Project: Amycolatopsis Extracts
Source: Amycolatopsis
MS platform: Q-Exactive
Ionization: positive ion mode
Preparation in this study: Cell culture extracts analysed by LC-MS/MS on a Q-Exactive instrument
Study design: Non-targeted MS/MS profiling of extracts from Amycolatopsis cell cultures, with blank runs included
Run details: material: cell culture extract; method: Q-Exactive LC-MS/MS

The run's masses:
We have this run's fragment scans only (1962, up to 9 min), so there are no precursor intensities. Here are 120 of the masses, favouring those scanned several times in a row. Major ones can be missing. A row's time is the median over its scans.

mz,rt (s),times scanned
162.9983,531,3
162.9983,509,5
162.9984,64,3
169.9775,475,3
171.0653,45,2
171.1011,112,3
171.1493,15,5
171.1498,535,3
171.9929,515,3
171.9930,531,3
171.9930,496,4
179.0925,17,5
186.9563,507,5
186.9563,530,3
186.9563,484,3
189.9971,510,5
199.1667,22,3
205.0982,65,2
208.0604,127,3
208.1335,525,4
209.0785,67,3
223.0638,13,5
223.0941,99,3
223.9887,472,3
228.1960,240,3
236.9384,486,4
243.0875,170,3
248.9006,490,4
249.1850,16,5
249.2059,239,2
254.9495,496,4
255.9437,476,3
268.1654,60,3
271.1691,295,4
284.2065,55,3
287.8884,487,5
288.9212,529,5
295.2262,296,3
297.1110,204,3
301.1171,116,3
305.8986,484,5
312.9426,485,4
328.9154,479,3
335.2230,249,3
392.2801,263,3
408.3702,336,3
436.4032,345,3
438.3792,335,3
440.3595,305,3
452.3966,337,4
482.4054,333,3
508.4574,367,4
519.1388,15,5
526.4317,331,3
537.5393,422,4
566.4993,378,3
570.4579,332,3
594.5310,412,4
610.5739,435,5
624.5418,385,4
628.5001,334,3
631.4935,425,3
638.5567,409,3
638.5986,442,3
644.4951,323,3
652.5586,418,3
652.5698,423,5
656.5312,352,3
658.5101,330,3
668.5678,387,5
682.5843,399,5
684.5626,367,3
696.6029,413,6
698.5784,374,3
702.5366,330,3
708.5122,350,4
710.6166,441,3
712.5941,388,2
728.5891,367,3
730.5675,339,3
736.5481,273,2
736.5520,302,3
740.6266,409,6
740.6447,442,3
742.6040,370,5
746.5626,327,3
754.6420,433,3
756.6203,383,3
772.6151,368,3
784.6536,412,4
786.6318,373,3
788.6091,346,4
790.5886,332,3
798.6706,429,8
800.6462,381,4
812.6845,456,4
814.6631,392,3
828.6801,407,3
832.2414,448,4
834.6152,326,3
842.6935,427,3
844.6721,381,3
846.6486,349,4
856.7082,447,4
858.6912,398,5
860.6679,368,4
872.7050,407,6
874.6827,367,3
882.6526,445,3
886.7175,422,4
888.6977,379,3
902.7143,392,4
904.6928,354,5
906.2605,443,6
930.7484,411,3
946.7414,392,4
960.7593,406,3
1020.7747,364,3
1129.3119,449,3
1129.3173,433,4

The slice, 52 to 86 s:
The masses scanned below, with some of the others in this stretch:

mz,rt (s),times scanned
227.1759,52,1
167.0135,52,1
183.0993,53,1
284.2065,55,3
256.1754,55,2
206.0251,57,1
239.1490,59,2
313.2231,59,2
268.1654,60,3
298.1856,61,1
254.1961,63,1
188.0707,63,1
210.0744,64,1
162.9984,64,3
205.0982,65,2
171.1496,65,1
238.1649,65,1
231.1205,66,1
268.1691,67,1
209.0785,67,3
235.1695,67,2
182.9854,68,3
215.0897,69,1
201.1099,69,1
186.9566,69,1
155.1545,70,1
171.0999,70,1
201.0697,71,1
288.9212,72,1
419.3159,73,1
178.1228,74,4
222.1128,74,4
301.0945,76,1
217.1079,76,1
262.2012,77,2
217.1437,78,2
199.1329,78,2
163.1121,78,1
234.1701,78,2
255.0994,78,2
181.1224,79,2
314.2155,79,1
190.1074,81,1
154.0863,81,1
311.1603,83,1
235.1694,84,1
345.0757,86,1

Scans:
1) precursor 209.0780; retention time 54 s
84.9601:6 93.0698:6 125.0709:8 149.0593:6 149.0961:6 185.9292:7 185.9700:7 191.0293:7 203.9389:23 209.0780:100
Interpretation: Small ions: 93.0698 C7H9+. Formula: undetermined. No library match.

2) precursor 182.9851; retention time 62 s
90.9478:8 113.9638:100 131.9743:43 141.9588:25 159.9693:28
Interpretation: Likely inorganic or metal-containing ion.

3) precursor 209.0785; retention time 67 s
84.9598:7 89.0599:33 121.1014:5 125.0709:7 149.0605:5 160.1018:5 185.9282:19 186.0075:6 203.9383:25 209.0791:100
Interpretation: Tentative composition C9H14NaO4+. Another ion of the same compound would help confirm this.

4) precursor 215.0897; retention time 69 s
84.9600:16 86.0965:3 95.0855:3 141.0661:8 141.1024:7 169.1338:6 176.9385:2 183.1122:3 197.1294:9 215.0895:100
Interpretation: Small ions: 95.0855 C7H11+. Formula: undetermined. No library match.

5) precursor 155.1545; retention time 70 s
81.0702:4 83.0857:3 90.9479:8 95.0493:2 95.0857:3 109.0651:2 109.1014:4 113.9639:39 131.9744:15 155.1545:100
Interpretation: Small ions: 109.1014 C8H13+, 95.0857 C7H11+, 83.0857 C6H11+, 81.0702 C6H9+. Formula: undetermined. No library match.

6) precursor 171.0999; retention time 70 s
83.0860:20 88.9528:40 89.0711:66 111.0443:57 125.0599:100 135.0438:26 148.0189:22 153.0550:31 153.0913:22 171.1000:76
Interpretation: Formula: undetermined. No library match.

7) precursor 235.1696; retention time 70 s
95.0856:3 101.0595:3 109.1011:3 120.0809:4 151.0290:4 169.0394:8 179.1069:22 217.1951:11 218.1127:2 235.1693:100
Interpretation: Losses from the precursor: C4H8 to 179.1069. Small ions: 109.1011 C8H13+, 95.0856 C7H11+. Formula: undetermined. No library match.

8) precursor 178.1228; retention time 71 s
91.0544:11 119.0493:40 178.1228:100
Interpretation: Composition C11H16NO+; not identified further.
Structure candidates for C11H16NO [M]+, most likely first: trimethyl(phenacyl)azanium, C[N+](C)(C)CC(=O)c1ccccc1, p=0.14 | (2-formylphenyl)methyl-trimethylazanium, C[N+](C)(C)Cc1ccccc1C=O, p=0.09 | trimethyl-(4-methylbenzoyl)azanium, Cc1ccc(C(=O)[N+](C)(C)C)cc1, p=0.07 | [(E)-2-(4-hydroxyphenyl)ethenyl]-trimethylazanium, C[N+](C)(C)C=Cc1ccc(O)cc1, p=0.06 | none of these, p=0.64
Assigned peaks: m/z 91.0544 C7H7+ loss of C4H9NO | m/z 119.0493 C8H7O+ loss of C3H9N | m/z 178.1228 C11H16NO+ (precursor)

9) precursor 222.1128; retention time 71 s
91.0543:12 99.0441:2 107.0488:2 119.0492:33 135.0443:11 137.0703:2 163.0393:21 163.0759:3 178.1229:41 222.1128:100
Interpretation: Composition C12H16NO3+; not identified further.
Assigned peaks: m/z 91.0543 C7H7+ | m/z 99.0441 C5H7O2+ | m/z 107.0488 C7H7O+ | m/z 119.0492 C8H7O+ | m/z 135.0443 C8H7O2+ loss of C4H9NO | m/z 163.0393 C9H7O3+ loss of C3H9N | m/z 163.0759 C10H11O2+ loss of C2H5NO | m/z 178.1229 C11H16NO+ loss of CO2 | m/z 222.1128 C12H16NO3+ (precursor)

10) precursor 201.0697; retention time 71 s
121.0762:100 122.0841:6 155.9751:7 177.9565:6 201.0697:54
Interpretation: Tentative composition C8H13N2O2S+.
Assigned peaks: m/z 121.0762 C7H9N2+ loss of CH4O2S | m/z 201.0697 C8H13N2O2S+ (precursor)

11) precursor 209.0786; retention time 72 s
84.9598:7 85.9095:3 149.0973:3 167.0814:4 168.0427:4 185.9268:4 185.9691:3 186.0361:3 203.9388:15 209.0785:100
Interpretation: Composition C9H14NaO4+; not identified further. Another ion of the same compound would help confirm this.

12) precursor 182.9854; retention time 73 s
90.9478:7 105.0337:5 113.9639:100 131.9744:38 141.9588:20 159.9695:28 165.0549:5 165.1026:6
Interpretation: Likely inorganic or metal-containing ion.

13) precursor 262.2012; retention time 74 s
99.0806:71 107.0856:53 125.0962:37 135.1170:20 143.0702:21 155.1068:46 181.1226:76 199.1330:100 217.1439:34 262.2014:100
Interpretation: Likely formula C13H24O4 ([M+NH4]+, ion C13H28NO4+).
Assigned peaks: m/z 99.0806 C6H11O+ | m/z 107.0856 C8H11+ | m/z 125.0962 C8H13O+ | m/z 135.1170 C10H15+ | m/z 143.0702 C7H11O3+ | m/z 181.1226 C11H17O2+ | m/z 199.1330 C11H19O3+ | m/z 217.1439 C11H21O4+ loss of C2H7N | m/z 262.2014 C13H28NO4+ (precursor)

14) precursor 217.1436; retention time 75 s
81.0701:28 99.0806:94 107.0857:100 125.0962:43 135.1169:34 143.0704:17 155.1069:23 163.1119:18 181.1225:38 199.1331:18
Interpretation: Composition C11H21O4+; not identified further. Class: Oxolanes.
Assigned peaks: m/z 81.0701 C6H9+ | m/z 99.0806 C6H11O+ | m/z 107.0857 C8H11+ | m/z 125.0962 C8H13O+ loss of C3H8O3 | m/z 135.1169 C10H15+ | m/z 143.0704 C7H11O3+ loss of C4H10O | m/z 155.1069 C9H15O2+ loss of C2H6O2 | m/z 163.1119 C11H15O+ loss of 3 H2O | m/z 181.1225 C11H17O2+ loss of 2 H2O | m/z 199.1331 C11H19O3+ loss of H2O

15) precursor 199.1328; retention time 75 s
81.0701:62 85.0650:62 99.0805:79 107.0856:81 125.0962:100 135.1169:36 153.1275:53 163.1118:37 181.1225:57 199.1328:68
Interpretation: Composition C11H19O3+; not identified further.
Assigned peaks: m/z 81.0701 C6H9+ | m/z 85.0650 C5H9O+ | m/z 99.0805 C6H11O+ | m/z 107.0856 C8H11+ loss of C3H8O3 | m/z 125.0962 C8H13O+ loss of C3H6O2 | m/z 135.1169 C10H15+ loss of CH2O2 + H2O | m/z 153.1275 C10H17O+ loss of CH2O2 | m/z 163.1118 C11H15O+ loss of 2 H2O | m/z 181.1225 C11H17O2+ loss of H2O | m/z 199.1328 C11H19O3+ (precursor)

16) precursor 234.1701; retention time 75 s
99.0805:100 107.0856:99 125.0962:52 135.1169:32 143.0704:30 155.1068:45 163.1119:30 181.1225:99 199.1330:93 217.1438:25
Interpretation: Likely formula C11H20O4 ([M+NH4]+, ion C11H24NO4+).
Assigned peaks: m/z 99.0805 C6H11O+ | m/z 107.0856 C8H11+ | m/z 125.0962 C8H13O+ | m/z 135.1169 C10H15+ | m/z 155.1068 C9H15O2+ | m/z 163.1119 C11H15O+ | m/z 181.1225 C11H17O2+ loss of 2 H2O + NH3 | m/z 199.1330 C11H19O3+ loss of H2O + NH3 | m/z 217.1438 C11H21O4+ loss of NH3

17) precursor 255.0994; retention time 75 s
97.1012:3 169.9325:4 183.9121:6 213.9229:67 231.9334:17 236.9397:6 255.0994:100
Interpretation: Appears at about the same time as scan 16, and the two masses fit one molecule, C11H20O4, as [M+NH4]+ there and [M+K]+ here. That would make the ion C11H20KO4+.

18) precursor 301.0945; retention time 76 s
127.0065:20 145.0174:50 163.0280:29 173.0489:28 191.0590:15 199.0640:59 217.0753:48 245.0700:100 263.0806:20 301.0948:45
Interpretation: Candidate ion formulas, none certain: C13H18ClN2O4+ 0.24. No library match.

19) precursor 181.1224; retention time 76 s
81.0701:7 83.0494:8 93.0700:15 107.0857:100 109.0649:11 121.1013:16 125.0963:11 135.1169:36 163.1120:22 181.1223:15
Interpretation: Comes out with scan 16, and the two masses fit one molecule, C11H20O4, as [M+NH4]+ there and [M+H-2H2O]+ here. The ion is then C11H17O2+.
Assigned peaks: m/z 81.0701 C6H9+ | m/z 83.0494 C5H7O+ loss of C6H10O | m/z 93.0700 C7H9+ loss of C4H8O2 | m/z 107.0857 C8H11+ loss of C3H6O2 | m/z 109.0649 C7H9O+ loss of C4H8O | m/z 121.1013 C9H13+ loss of C2H4O2 | m/z 125.0963 C8H13O+ loss of C3H4O | m/z 135.1169 C10H15+ loss of CH2O2 | m/z 163.1120 C11H15O+ loss of H2O | m/z 181.1223 C11H17O2+ (precursor)

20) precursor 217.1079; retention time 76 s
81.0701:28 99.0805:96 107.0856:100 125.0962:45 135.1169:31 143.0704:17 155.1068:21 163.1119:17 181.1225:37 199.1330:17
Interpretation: Tentative composition C10H17O5+. A better scan would help confirm this.
Assigned peaks: m/z 81.0701 C6H9+ | m/z 99.0805 C6H11O+ | m/z 107.0856 C8H11+ | m/z 125.0962 C8H13O+ loss of C2H4O4 | m/z 143.0704 C7H11O3+ loss of C3H6O2 | m/z 155.1068 C9H15O2+ loss of CH2O3

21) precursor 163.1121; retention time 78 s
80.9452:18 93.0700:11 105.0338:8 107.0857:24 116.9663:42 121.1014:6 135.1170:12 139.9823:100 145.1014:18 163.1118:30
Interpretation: Tentative composition C11H15O+. Much of the strong signal is not assigned to this ion.

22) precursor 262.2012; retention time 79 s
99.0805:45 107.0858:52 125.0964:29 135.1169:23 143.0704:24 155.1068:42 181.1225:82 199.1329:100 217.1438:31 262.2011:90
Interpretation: Likely formula C13H24O4 ([M+NH4]+, ion C13H28NO4+).
Assigned peaks: m/z 99.0805 C6H11O+ | m/z 107.0858 C8H11+ | m/z 125.0964 C8H13O+ | m/z 135.1169 C10H15+ | m/z 143.0704 C7H11O3+ | m/z 181.1225 C11H17O2+ | m/z 199.1329 C11H19O3+ | m/z 217.1438 C11H21O4+ loss of C2H7N | m/z 262.2011 C13H28NO4+ (precursor)

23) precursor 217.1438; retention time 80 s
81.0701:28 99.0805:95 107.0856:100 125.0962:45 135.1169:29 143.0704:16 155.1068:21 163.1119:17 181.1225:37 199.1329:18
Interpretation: Elutes with scan 16, and together they fit one molecule, C11H20O4, as [M+NH4]+ there and [M+H]+ here. So this ion is probably C11H21O4+.
Assigned peaks: m/z 81.0701 C6H9+ | m/z 99.0805 C6H11O+ | m/z 107.0856 C8H11+ | m/z 125.0962 C8H13O+ loss of C3H8O3 | m/z 135.1169 C10H15+ | m/z 143.0704 C7H11O3+ loss of C4H10O | m/z 155.1068 C9H15O2+ loss of C2H6O2 | m/z 163.1119 C11H15O+ loss of 3 H2O | m/z 181.1225 C11H17O2+ loss of 2 H2O | m/z 199.1329 C11H19O3+ loss of H2O

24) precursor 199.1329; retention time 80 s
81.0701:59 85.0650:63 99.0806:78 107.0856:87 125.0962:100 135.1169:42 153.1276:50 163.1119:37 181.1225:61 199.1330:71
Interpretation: Appears at about the same time as scan 16, and together they fit one molecule, C11H20O4, as [M+NH4]+ there and [M+H-H2O]+ here. So this ion is probably C11H19O3+.
Assigned peaks: m/z 81.0701 C6H9+ | m/z 85.0650 C5H9O+ | m/z 99.0806 C6H11O+ | m/z 107.0856 C8H11+ loss of C3H8O3 | m/z 125.0962 C8H13O+ loss of C3H6O2 | m/z 135.1169 C10H15+ loss of CH2O2 + H2O | m/z 153.1276 C10H17O+ loss of CH2O2 | m/z 163.1119 C11H15O+ loss of 2 H2O | m/z 181.1225 C11H17O2+ loss of H2O | m/z 199.1330 C11H19O3+ (precursor)

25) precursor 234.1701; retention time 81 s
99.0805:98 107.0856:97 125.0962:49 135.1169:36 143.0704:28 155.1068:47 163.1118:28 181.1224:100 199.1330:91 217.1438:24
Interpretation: Composition C11H24NO4+; not identified further.
Assigned peaks: m/z 99.0805 C6H11O+ | m/z 107.0856 C8H11+ | m/z 125.0962 C8H13O+ | m/z 135.1169 C10H15+ | m/z 155.1068 C9H15O2+ | m/z 163.1118 C11H15O+ | m/z 181.1224 C11H17O2+ loss of 2 H2O + NH3 | m/z 199.1330 C11H19O3+ loss of H2O + NH3 | m/z 217.1438 C11H21O4+ loss of NH3

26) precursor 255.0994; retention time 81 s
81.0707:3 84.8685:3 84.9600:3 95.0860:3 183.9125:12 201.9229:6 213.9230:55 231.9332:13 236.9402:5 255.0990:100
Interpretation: Appears at about the same time as scan 16, and the two masses fit one molecule, C11H20O4, as [M+NH4]+ there and [M+K]+ here. So this ion is probably C11H20KO4+.

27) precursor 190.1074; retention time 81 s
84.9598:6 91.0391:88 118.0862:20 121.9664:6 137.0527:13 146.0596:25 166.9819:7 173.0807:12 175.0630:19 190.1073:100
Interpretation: Composition C8H16NO4+; not identified further.
Assigned peaks: m/z 91.0391 C3H7O3+ loss of C5H9NO | m/z 118.0862 C5H12NO2+ loss of C3H4O2 | m/z 173.0807 C8H13O4+ loss of NH3 | m/z 190.1073 C8H16NO4+ (precursor)

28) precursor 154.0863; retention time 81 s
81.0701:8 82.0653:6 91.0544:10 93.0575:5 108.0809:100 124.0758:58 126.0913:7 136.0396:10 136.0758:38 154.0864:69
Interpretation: Composition C8H12NO2+; not identified further.
Assigned peaks: m/z 81.0701 C6H9+ loss of C2H3NO2 | m/z 82.0653 C5H8N+ loss of C3H4O2 | m/z 91.0544 C7H7+ loss of CH5NO2 | m/z 108.0809 C7H10N+ loss of CH2O2 | m/z 124.0758 C7H10NO+ loss of CH2O | m/z 126.0913 C7H12NO+ loss of CO | m/z 136.0758 C8H10NO+ loss of H2O | m/z 154.0864 C8H12NO2+ (precursor)

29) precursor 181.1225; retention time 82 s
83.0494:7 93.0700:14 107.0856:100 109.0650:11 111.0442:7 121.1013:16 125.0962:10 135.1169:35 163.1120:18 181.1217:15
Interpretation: Appears at about the same time as scan 16, and the two masses fit one molecule, C11H20O4, as [M+NH4]+ there and [M+H-2H2O]+ here. So this ion is probably C11H17O2+.
Assigned peaks: m/z 83.0494 C5H7O+ loss of C6H10O | m/z 93.0700 C7H9+ loss of C4H8O2 | m/z 107.0856 C8H11+ loss of C3H6O2 | m/z 109.0650 C7H9O+ loss of C4H8O | m/z 111.0442 C6H7O2+ loss of C5H10 | m/z 121.1013 C9H13+ loss of C2H4O2 | m/z 125.0962 C8H13O+ loss of C3H4O | m/z 135.1169 C10H15+ loss of CH2O2 | m/z 163.1120 C11H15O+ loss of H2O | m/z 181.1217 C11H17O2+ (precursor)

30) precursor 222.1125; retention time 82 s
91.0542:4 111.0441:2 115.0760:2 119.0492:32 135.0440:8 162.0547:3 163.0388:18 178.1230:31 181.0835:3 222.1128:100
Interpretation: Composition C12H16NO3+; not identified further.
Assigned peaks: m/z 91.0542 C7H7+ | m/z 111.0441 C6H7O2+ | m/z 115.0760 C6H11O2+ | m/z 119.0492 C8H7O+ | m/z 135.0440 C8H7O2+ loss of C4H9NO | m/z 162.0547 C9H8NO2+ loss of C3H8O | m/z 163.0388 C9H7O3+ loss of C3H9N | m/z 178.1230 C11H16NO+ loss of CO2 | m/z 222.1128 C12H16NO3+ (precursor)

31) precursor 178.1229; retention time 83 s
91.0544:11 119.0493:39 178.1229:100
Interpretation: Composition C11H16NO+; not identified further.
Assigned peaks: m/z 91.0544 C7H7+ loss of C4H9NO | m/z 119.0493 C8H7O+ loss of C3H9N | m/z 178.1229 C11H16NO+ (precursor)

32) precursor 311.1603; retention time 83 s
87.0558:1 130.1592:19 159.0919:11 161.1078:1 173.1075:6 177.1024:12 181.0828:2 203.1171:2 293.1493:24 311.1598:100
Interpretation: Ion C15H23N2O5+; neutral C15H22N2O5, RDBE 6; structure open.
Assigned peaks: m/z 87.0558 C3H7N2O+ | m/z 159.0919 C10H11N2+ | m/z 161.1078 C10H13N2+ | m/z 173.1075 C11H13N2+ | m/z 177.1024 C10H13N2O+ | m/z 181.0828 C5H13N2O5+ | m/z 203.1171 C12H15N2O+ | m/z 293.1493 C15H21N2O4+ loss of H2O | m/z 311.1598 C15H23N2O5+ (precursor)

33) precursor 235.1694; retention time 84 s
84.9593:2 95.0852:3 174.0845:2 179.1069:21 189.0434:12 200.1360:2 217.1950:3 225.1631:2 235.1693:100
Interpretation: Composition C15H23O2+; not identified further.
Structure candidates for C15H22O2 [M+H]+, most likely first: 2,2,4,4,5,7-hexamethyl-3H-chromen-6-ol, Cc1cc2c(c(C)c1O)C(C)(C)CC(C)(C)O2, p=0.14 | 6-methoxy-2,2,4,4,7-pentamethyl-3H-chromene, COc1cc2c(cc1C)OC(C)(C)CC2(C)C, p=0.03 | none of these, p=0.83
Assigned peaks: m/z 95.0852 C7H11+ | m/z 179.1069 C11H15O2+ loss of C4H8 | m/z 235.1693 C15H23O2+ (precursor)

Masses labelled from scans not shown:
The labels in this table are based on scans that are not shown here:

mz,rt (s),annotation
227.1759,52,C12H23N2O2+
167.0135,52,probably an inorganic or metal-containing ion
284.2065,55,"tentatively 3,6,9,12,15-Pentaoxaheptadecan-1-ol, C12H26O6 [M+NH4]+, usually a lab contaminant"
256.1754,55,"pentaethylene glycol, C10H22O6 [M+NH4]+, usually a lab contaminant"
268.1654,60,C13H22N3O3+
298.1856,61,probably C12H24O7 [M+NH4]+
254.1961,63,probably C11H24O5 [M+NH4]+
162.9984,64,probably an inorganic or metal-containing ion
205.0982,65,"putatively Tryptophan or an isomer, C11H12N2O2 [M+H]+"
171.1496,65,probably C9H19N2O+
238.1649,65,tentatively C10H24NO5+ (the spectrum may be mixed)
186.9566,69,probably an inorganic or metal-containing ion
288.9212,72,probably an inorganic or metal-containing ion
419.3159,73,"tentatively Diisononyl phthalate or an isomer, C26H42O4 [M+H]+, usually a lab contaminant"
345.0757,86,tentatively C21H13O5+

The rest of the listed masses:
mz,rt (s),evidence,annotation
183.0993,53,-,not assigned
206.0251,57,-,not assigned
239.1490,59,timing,"probably [M+H]+ of the molecule that gives 256.1754 (pentaethylene glycol), usually a lab contaminant"
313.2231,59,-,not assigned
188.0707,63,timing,probably [M+H-NH3]+ of the molecule that gives 205.0982 (putatively Tryptophan or an isomer)
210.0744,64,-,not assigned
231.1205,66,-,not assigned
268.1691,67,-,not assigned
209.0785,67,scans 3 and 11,tentatively C9H14NaO4+
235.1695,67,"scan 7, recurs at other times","not assigned (perhaps background, or a peak's tail)"
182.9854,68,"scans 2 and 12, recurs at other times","probably an inorganic or metal-containing ion (perhaps background, or a peak's tail)"
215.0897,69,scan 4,not assigned
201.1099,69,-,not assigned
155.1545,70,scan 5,not assigned
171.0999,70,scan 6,not assigned
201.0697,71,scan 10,tentatively C8H13N2O2S+
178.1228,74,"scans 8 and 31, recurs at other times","C11H16NO+ (perhaps background, or a peak's tail)"
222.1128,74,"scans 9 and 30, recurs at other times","C12H16NO3+ (perhaps background, or a peak's tail)"
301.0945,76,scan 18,not assigned
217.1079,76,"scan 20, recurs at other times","tentatively C10H17O5+ (perhaps background, or a peak's tail)"
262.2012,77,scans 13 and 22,probably C13H24O4 [M+NH4]+
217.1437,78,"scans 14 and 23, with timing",probably [M+H]+ of the molecule that gives 234.1701 (C11H20O4)
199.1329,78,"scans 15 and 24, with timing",probably [M+H-H2O]+ of the molecule that gives 234.1701 (C11H20O4)
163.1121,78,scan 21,tentatively C11H15O+ (the spectrum may be mixed)
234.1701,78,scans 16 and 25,probably C11H20O4 [M+NH4]+
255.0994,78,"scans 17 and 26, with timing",probably [M+K]+ of the molecule that gives 234.1701 (C11H20O4)
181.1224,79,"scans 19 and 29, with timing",probably [M+H-2H2O]+ of the molecule that gives 234.1701 (C11H20O4)
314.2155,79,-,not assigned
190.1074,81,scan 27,C8H16NO4+
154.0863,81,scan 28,C8H12NO2+
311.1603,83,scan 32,C15H23N2O5+
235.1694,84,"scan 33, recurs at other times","C15H23O2+ (perhaps background, or a peak's tail)"

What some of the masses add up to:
- At 55 s, 2 masses probably come from one molecule, pentaethylene glycol (C10H22O6), usually a lab contaminant: 256.1754 [M+NH4]+ and 239.1490 [M+H]+.
- At 65 s, 2 masses probably come from one molecule, putatively Tryptophan or an isomer (C11H12N2O2): 205.0982 [M+H]+ and 188.0707 [M+H-NH3]+.
- At 78 s, 5 masses probably come from one molecule, C11H20O4: 234.1701 [M+NH4]+, 217.1437 [M+H]+, 255.0994 [M+K]+, 199.1329 [M+H-H2O]+ and 181.1224 [M+H-2H2O]+.